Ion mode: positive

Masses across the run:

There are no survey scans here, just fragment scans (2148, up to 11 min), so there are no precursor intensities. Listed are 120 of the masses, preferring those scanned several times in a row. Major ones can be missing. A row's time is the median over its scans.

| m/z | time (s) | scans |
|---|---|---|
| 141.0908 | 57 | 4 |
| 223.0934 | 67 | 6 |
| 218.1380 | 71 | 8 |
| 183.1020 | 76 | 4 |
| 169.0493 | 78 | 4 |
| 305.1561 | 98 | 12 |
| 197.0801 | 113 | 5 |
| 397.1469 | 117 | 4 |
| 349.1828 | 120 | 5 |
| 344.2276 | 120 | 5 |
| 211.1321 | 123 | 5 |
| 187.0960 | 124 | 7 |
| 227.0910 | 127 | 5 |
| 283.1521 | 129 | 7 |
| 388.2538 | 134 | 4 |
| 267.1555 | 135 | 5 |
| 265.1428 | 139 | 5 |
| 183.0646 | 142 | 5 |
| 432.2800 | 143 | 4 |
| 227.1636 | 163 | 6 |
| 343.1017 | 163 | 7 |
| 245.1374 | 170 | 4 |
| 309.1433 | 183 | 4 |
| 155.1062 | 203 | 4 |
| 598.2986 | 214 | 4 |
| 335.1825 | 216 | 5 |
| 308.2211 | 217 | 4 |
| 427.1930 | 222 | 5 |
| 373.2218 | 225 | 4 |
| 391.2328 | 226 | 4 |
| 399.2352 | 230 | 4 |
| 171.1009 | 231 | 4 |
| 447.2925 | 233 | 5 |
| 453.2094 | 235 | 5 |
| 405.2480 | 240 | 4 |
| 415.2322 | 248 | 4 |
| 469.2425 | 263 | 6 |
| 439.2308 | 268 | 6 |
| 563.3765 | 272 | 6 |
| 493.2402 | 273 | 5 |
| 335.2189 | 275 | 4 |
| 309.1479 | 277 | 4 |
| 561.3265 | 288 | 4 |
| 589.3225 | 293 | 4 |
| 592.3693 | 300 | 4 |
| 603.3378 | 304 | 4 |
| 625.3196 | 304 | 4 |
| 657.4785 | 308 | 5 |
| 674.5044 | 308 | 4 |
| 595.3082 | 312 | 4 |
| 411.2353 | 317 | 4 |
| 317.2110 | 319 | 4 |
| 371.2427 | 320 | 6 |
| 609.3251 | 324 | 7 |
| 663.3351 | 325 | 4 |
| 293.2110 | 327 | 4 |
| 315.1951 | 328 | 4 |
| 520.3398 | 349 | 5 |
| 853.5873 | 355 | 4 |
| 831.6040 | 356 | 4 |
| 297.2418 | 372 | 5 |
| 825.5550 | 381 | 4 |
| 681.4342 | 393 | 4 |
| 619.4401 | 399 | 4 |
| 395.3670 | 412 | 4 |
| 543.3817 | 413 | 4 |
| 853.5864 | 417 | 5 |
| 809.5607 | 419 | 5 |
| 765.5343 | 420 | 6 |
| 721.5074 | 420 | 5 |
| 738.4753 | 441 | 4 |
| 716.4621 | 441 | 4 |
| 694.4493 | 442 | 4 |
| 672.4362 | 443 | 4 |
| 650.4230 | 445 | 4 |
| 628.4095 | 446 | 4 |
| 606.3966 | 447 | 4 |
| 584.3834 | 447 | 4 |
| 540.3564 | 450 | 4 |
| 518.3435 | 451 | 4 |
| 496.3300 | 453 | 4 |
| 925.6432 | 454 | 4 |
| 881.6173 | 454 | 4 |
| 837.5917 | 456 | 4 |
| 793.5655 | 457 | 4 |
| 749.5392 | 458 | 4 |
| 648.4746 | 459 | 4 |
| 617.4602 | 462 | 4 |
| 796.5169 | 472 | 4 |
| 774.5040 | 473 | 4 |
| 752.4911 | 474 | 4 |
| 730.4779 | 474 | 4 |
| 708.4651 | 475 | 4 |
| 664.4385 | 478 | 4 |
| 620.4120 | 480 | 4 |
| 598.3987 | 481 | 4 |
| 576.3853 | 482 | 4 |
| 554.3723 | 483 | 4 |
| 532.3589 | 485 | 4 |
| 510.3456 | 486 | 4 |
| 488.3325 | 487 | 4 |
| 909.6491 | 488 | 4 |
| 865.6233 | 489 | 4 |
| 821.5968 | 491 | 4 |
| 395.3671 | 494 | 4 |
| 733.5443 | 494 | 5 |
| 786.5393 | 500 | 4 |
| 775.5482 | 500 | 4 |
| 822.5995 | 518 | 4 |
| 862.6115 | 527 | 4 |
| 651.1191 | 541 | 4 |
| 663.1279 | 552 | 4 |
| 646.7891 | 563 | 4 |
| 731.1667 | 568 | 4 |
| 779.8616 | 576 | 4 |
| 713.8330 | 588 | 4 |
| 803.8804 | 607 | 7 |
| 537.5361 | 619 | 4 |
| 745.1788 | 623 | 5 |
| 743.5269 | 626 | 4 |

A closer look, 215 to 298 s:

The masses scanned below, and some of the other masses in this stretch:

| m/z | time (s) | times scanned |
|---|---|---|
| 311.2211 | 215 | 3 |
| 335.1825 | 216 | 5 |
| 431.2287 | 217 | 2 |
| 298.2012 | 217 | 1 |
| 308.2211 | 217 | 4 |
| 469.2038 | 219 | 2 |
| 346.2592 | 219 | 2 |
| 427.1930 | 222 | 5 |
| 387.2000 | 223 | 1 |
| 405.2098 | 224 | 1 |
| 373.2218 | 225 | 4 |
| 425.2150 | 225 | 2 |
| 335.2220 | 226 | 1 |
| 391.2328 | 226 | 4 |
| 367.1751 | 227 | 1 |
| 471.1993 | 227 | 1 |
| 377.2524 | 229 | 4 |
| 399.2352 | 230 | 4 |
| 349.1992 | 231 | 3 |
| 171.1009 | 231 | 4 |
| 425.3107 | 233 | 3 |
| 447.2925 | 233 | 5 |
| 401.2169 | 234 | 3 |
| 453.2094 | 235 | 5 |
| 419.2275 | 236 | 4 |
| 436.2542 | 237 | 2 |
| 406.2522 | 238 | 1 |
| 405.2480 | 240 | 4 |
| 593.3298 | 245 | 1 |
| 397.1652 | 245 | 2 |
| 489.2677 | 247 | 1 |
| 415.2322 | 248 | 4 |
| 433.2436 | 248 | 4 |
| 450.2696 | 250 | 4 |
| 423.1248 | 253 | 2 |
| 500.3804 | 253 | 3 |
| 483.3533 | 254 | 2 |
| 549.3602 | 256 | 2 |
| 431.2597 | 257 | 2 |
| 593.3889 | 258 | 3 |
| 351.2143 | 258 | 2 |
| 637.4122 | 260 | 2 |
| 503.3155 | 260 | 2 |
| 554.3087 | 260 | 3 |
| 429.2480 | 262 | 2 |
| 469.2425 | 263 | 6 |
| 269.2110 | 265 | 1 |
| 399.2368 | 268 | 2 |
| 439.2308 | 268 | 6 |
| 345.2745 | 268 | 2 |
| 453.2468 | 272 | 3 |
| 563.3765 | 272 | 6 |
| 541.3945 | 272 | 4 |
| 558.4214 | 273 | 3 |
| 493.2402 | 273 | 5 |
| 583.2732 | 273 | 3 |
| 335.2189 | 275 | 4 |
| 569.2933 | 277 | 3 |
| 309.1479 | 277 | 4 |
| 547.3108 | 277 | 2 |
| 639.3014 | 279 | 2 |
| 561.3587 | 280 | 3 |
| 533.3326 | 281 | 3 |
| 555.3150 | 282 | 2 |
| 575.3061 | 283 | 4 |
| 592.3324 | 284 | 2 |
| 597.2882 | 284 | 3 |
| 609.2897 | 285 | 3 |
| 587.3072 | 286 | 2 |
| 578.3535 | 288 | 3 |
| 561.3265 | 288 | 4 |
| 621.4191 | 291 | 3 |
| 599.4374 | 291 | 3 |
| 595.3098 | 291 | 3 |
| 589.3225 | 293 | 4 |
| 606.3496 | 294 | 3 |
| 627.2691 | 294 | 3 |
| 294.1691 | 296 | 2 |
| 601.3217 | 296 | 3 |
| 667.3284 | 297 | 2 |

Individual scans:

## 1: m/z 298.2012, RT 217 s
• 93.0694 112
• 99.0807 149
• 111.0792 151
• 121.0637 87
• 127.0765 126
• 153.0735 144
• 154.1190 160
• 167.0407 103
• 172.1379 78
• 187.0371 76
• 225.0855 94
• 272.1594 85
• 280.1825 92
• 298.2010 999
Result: Best ion formula, uncertain: C16H28NO4+.

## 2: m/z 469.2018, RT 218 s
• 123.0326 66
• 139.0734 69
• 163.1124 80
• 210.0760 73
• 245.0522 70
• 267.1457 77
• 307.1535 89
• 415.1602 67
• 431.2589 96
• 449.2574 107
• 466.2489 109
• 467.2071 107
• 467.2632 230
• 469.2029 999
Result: No formula scored well. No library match.

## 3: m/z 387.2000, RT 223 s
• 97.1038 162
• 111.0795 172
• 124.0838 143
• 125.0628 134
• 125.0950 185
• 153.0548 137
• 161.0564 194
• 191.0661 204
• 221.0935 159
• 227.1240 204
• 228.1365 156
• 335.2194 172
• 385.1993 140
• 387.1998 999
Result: Best ion formula, uncertain: C19H31O8+. Another ion of the same compound would help confirm this. Much of the strong signal is not assigned to this ion.

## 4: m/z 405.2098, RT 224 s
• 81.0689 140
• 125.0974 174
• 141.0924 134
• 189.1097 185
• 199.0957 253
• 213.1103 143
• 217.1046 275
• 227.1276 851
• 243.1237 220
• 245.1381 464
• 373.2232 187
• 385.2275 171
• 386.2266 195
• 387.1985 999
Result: Best ion formula, uncertain: C19H33O9+.
Assigned peaks: m/z 81.0689 C6H9+ | m/z 199.0957 C10H15O4+ | m/z 227.1276 C12H19O4+ (C7H14O5 lost) | m/z 245.1381 C12H21O5+ (C7H12O4 lost) | m/z 387.1985 C19H31O8+ (H2O lost)

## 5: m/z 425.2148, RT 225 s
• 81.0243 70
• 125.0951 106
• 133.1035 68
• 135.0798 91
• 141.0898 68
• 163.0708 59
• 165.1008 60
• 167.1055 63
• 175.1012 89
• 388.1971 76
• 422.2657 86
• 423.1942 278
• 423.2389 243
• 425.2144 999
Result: No formula scored well. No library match.

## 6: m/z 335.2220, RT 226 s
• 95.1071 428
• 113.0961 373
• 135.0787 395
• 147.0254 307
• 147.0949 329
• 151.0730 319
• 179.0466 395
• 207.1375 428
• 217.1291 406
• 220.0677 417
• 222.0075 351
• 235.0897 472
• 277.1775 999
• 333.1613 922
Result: Ion formula C20H31O4+; adduct and structure open.

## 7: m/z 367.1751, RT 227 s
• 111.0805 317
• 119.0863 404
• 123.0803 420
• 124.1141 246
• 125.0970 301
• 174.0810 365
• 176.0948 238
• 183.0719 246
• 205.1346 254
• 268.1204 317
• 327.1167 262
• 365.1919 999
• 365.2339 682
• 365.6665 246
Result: Small ions: 123.0803 C8H11O+, 111.0805 C7H11O+. No formula scored well. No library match.

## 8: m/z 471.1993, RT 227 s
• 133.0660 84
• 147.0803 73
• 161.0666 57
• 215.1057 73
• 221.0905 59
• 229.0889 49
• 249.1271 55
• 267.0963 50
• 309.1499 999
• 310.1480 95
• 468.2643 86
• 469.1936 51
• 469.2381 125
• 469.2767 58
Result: Ion formula C26H31O8+; adduct and structure open. This scan alone may not settle the call.

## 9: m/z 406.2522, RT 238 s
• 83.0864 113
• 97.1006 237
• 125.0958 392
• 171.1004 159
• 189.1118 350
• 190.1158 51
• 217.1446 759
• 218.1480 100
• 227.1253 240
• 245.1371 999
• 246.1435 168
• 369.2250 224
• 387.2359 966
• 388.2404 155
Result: Best ion formula, uncertain: C20H37O8+. The selected precursor is its M+1 isotope peak. (p = 0.62)

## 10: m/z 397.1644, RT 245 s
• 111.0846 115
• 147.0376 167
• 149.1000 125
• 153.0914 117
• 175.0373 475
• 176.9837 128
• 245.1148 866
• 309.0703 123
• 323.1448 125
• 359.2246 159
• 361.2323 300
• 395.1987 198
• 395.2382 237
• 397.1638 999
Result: Best ion formula, uncertain: C23H25O6+. This scan alone may not settle the call.

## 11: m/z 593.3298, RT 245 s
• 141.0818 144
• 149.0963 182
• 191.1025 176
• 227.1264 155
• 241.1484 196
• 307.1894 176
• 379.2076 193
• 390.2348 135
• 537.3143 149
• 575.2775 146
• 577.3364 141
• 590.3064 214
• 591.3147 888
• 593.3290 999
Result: Small ions: 149.0963 C10H13O+. No formula scored well. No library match.

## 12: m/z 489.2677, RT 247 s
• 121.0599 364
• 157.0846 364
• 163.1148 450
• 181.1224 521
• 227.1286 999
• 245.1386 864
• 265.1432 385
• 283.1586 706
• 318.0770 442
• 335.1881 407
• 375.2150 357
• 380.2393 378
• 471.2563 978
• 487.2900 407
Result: Best ion formula, uncertain: C24H41O10+. This scan alone may not settle the call.

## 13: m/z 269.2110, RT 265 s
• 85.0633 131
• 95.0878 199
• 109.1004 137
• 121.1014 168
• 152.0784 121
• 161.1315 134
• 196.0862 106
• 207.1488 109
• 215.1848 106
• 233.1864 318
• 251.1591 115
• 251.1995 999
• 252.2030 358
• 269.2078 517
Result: Precursor loses H2O to 251.1995. Small ions: 121.1014 C9H13+, 109.1004 C8H13+. No formula scored well. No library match.

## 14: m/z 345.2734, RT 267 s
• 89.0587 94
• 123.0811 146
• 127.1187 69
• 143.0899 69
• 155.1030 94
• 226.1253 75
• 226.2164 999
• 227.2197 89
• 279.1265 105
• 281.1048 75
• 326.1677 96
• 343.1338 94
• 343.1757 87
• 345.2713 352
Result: Best ion formula, uncertain: C18H37N2O4+. This scan alone may not settle the call. (p = 0.73).
Chance of each structure for C18H36N2O4 [M+H]+: CCCCCCCCCCCC(=O)NCCN(CCO)CC(=O)O (0.30) | other (0.70)
Assigned peaks: m/z 123.0811 C8H11O+ | m/z 226.2164 C14H28NO+ (C4H9NO3 lost) | m/z 345.2713 C18H37N2O4+ precursor

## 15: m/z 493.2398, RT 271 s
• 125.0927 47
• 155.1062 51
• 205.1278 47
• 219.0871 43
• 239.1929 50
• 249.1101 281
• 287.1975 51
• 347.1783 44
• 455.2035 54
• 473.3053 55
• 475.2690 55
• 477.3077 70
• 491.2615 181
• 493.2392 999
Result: Small ions: 155.1062 C9H15O2+. No formula scored well. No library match.

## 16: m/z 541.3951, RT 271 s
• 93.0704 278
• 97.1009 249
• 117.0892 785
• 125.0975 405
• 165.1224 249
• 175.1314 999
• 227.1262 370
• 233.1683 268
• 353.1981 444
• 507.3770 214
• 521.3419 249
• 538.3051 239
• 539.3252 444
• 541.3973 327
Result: Best ion formula, uncertain: C27H57O10+.

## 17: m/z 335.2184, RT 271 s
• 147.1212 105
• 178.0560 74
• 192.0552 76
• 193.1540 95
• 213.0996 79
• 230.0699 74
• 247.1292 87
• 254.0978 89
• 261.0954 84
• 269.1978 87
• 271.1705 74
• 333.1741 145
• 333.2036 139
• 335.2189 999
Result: Best ion formula, uncertain: C18H32NaO4+. This scan alone may not settle the call.

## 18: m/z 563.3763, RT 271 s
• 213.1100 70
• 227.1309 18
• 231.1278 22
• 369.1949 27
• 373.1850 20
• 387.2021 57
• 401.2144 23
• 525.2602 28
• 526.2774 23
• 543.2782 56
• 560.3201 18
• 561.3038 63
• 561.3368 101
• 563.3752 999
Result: Ion formula C27H56NaO10+; adduct and structure open. Another ion of the same compound would help confirm this.

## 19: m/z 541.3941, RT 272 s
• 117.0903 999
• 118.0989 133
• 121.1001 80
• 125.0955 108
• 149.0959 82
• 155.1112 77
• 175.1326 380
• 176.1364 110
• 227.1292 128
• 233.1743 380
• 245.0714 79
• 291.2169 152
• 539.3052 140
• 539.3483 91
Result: Likely PPG (9), CC(O)COC(C)COC(C)COC(C)COC(C)COC(C)COC(C)COC(C)COC(C)CO (C27H56O10, [M+H]+). (p = 0.83).
Chance of each structure for C27H56O10 [M+H]+: PPG (9), CC(O)COC(C)COC(C)COC(C)COC(C)COC(C)COC(C)COC(C)COC(C)CO (0.83) | other (0.17)
Assigned peaks: m/z 117.0903 C6H13O2+ | m/z 121.1001 C9H13+ | m/z 125.0955 C8H13O+ | m/z 149.0959 C10H13O+ | m/z 175.1326 C9H19O3+ | m/z 233.1743 C12H25O4+ | m/z 291.2169 C15H31O5+

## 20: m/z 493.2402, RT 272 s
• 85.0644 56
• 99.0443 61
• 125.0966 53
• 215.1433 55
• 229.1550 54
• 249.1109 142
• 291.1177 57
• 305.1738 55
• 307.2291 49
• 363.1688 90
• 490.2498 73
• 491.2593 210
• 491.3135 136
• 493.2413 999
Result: Best ion formula, uncertain: C24H38NaO9+. Another ion of the same compound would help confirm this.

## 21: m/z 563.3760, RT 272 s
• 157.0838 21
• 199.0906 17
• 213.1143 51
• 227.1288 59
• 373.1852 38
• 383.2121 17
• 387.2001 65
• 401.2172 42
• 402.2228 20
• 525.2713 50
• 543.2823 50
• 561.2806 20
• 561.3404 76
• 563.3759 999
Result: Appears at about the same time as scan 19, and the two masses fit one molecule, C27H56O10, as [M+H]+ there and [M+Na]+ here. The ion is then C27H56NaO10+.

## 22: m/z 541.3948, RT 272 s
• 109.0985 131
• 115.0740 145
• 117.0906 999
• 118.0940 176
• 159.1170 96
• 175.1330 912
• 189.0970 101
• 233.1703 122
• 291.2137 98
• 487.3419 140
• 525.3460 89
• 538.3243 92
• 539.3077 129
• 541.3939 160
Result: Likely PPG (9), CC(O)COC(C)COC(C)COC(C)COC(C)COC(C)COC(C)COC(C)COC(C)CO (C27H56O10, [M+H]+). (p = 0.83). Class: Organooxygen compounds.
Chance of each structure for C27H56O10 [M+H]+: PPG (9), CC(O)COC(C)COC(C)COC(C)COC(C)COC(C)COC(C)COC(C)COC(C)CO (0.83) | other (0.17)
Assigned peaks: m/z 117.0906 C6H13O2+ | m/z 159.1170 C12H15+ | m/z 175.1330 C9H19O3+ | m/z 541.3939 C27H57O10+ precursor

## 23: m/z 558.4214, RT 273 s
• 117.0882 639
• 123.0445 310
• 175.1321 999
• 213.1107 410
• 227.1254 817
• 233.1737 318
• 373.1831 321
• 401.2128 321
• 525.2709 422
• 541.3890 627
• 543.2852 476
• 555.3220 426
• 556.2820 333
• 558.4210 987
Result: Comes out with scan 19, and together they fit one molecule, C27H56O10, as [M+H]+ there and [M+NH4]+ here. So this ion is probably C27H60NO10+.

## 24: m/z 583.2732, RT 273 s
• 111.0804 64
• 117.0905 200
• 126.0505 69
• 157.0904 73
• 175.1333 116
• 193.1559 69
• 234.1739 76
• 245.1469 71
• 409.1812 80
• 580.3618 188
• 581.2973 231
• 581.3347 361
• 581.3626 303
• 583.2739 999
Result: Small ions: 117.0905 C6H13O2+, 111.0804 C7H11O+. No formula scored well. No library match.

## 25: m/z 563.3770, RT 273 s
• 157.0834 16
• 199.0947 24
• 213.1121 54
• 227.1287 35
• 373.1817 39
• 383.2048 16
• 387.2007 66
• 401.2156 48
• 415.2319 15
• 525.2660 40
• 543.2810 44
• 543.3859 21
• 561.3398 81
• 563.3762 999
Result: Appears at about the same time as scan 19, and together they fit one molecule, C27H56O10, as [M+H]+ there and [M+Na]+ here. That would make the ion C27H56NaO10+.

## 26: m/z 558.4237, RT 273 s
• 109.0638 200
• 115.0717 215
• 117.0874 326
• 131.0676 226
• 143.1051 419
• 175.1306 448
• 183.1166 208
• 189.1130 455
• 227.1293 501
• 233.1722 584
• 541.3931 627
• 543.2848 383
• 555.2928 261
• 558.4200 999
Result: Comes out with scan 19, and the two masses fit one molecule, C27H56O10, as [M+H]+ there and [M+NH4]+ here. So this ion is probably C27H60NO10+.

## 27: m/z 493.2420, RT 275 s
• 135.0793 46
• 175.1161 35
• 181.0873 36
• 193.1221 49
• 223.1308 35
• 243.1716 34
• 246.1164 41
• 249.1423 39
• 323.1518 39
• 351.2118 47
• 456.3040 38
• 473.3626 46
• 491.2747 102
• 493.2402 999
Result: Best ion formula, uncertain: C24H38NaO9+. Another ion of the same compound would help confirm this.

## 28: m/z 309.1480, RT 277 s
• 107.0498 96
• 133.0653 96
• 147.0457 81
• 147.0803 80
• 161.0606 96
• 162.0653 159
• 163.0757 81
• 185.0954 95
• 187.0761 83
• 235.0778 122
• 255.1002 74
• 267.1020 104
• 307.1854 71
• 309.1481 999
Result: Best ion formula, uncertain: C20H21O3+.

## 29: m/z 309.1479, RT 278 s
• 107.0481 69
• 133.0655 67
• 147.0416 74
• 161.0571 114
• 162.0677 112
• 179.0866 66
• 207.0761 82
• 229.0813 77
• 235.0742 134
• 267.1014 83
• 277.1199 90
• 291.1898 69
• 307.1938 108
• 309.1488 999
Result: Best ion formula, uncertain: C20H21O3+.

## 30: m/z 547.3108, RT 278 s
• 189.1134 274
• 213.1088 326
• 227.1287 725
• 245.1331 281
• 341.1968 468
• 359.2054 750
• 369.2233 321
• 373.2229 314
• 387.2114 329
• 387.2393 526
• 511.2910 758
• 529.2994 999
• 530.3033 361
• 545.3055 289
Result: Precursor loses H2O to 529.2994. No formula scored well. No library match.

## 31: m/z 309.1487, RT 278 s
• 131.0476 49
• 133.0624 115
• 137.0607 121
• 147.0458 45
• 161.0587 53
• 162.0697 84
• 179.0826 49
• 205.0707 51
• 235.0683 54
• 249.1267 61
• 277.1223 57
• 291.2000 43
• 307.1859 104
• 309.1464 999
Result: Best ion formula, uncertain: C20H21O3+. This scan alone may not settle the call.

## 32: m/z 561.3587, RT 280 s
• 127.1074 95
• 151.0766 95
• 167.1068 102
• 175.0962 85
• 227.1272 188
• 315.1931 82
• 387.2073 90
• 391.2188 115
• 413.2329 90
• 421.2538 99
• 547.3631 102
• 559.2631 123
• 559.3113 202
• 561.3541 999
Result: Small ions: 167.1068 C10H15O2+. No formula scored well. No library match.

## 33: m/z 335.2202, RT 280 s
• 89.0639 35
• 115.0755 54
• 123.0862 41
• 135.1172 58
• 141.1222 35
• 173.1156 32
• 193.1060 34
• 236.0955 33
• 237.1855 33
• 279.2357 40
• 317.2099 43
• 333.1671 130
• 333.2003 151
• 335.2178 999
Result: Precursor loses H2O to 317.2099. Small ions: 135.1172 C10H15+, 115.0755 C6H11O2+. No formula scored well. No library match.

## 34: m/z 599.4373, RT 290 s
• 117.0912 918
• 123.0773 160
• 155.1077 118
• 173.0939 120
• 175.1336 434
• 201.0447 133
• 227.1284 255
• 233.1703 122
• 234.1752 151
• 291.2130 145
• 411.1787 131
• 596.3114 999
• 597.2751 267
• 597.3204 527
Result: Ion formula C30H63O11+; adduct and structure open. This scan alone may not settle the call.

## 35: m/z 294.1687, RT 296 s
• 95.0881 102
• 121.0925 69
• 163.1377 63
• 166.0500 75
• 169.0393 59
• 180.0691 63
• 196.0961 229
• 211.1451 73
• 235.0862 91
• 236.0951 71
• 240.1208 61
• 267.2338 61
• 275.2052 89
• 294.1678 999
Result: Best ion formula, uncertain: C16H24NO4+. This scan alone may not settle the call.

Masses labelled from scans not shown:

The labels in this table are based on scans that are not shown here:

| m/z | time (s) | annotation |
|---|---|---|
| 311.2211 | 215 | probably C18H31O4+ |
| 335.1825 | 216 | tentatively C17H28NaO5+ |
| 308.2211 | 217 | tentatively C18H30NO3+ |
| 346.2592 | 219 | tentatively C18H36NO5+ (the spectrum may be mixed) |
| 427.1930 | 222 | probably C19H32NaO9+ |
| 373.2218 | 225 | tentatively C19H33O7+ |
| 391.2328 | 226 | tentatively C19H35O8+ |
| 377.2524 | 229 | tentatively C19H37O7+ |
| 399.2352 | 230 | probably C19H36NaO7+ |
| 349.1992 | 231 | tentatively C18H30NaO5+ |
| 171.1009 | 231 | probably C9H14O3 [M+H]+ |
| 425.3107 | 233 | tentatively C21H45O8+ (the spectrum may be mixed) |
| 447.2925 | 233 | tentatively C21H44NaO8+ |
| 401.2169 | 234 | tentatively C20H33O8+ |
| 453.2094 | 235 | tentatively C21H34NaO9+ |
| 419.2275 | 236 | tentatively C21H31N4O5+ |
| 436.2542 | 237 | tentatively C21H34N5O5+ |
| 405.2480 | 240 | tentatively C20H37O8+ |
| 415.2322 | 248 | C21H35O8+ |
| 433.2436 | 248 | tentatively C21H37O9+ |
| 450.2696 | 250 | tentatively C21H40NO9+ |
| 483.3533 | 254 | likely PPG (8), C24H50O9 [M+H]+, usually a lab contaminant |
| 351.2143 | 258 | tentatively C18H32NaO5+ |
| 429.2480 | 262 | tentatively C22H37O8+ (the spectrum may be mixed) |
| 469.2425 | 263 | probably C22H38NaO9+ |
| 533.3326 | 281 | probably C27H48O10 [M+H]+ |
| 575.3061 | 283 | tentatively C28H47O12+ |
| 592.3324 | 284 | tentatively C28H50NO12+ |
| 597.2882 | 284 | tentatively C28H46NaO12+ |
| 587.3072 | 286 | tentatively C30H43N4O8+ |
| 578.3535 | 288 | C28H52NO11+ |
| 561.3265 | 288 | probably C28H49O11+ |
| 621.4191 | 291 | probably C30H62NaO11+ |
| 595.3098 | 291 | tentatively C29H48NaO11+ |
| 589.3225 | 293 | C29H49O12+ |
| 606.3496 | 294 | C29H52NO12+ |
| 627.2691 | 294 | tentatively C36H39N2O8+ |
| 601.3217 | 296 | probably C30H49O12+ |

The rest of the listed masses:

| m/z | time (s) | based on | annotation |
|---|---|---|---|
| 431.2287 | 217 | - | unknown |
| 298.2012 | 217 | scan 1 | tentatively C16H28NO4+ |
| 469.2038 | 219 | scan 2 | unknown |
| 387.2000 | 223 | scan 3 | tentatively C19H31O8+ (the spectrum may be mixed) |
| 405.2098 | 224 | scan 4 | tentatively C19H33O9+ |
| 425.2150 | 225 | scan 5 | unknown |
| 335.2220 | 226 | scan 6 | probably C20H31O4+ |
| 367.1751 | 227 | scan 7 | unknown |
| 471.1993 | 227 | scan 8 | probably C26H31O8+ |
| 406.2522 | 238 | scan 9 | perhaps an isotope peak of C20H37O8+ |
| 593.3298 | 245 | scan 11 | unknown |
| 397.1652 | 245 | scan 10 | tentatively C23H25O6+ |
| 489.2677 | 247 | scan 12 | tentatively C24H41O10+ |
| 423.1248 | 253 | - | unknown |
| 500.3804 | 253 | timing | probably [M+NH4]+ of the molecule that gives 483.3533 (likely PPG (8)), usually a lab contaminant |
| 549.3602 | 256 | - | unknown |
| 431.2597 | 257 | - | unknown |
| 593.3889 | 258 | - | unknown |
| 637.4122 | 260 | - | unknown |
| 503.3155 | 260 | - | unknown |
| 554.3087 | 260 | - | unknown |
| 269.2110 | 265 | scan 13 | unknown |
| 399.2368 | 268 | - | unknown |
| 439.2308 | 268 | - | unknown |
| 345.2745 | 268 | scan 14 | tentatively C18H37N2O4+ |
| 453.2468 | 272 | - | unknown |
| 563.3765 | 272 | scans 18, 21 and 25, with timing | probably [M+Na]+ of the molecule that gives 541.3945 (likely PPG (9)), usually a lab contaminant |
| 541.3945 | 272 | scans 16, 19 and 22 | likely PPG (9), C27H56O10 [M+H]+, usually a lab contaminant |
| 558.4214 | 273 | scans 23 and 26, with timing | probably [M+NH4]+ of the molecule that gives 541.3945 (likely PPG (9)), usually a lab contaminant |
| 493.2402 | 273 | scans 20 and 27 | tentatively C24H38NaO9+ |
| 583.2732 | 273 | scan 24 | unknown |
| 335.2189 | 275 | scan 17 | tentatively C18H32NaO4+ |
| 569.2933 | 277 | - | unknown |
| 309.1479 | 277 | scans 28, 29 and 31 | tentatively C20H21O3+ |
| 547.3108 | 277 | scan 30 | unknown |
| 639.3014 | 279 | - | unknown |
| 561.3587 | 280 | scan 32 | unknown |
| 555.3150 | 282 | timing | probably [M+Na]+ of the molecule that gives 533.3326 (C27H48O10) |
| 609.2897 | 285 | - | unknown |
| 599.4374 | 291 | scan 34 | probably C30H63O11+ |
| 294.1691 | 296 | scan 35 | tentatively C16H24NO4+ |
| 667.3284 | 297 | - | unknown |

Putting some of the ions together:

- At 254 s, 2 masses probably come from one molecule, likely PPG (8) (C24H50O9), usually a lab contaminant: 483.3533 [M+H]+ and 500.3804 [M+NH4]+.
- At 272 s, 3 masses probably come from one molecule, likely PPG (9) (C27H56O10), usually a lab contaminant: 541.3945 [M+H]+, 563.3765 [M+Na]+ and 558.4214 [M+NH4]+.
- At 281 s, 2 masses probably come from one molecule, C27H48O10: 533.3326 [M+H]+ and 555.3150 [M+Na]+.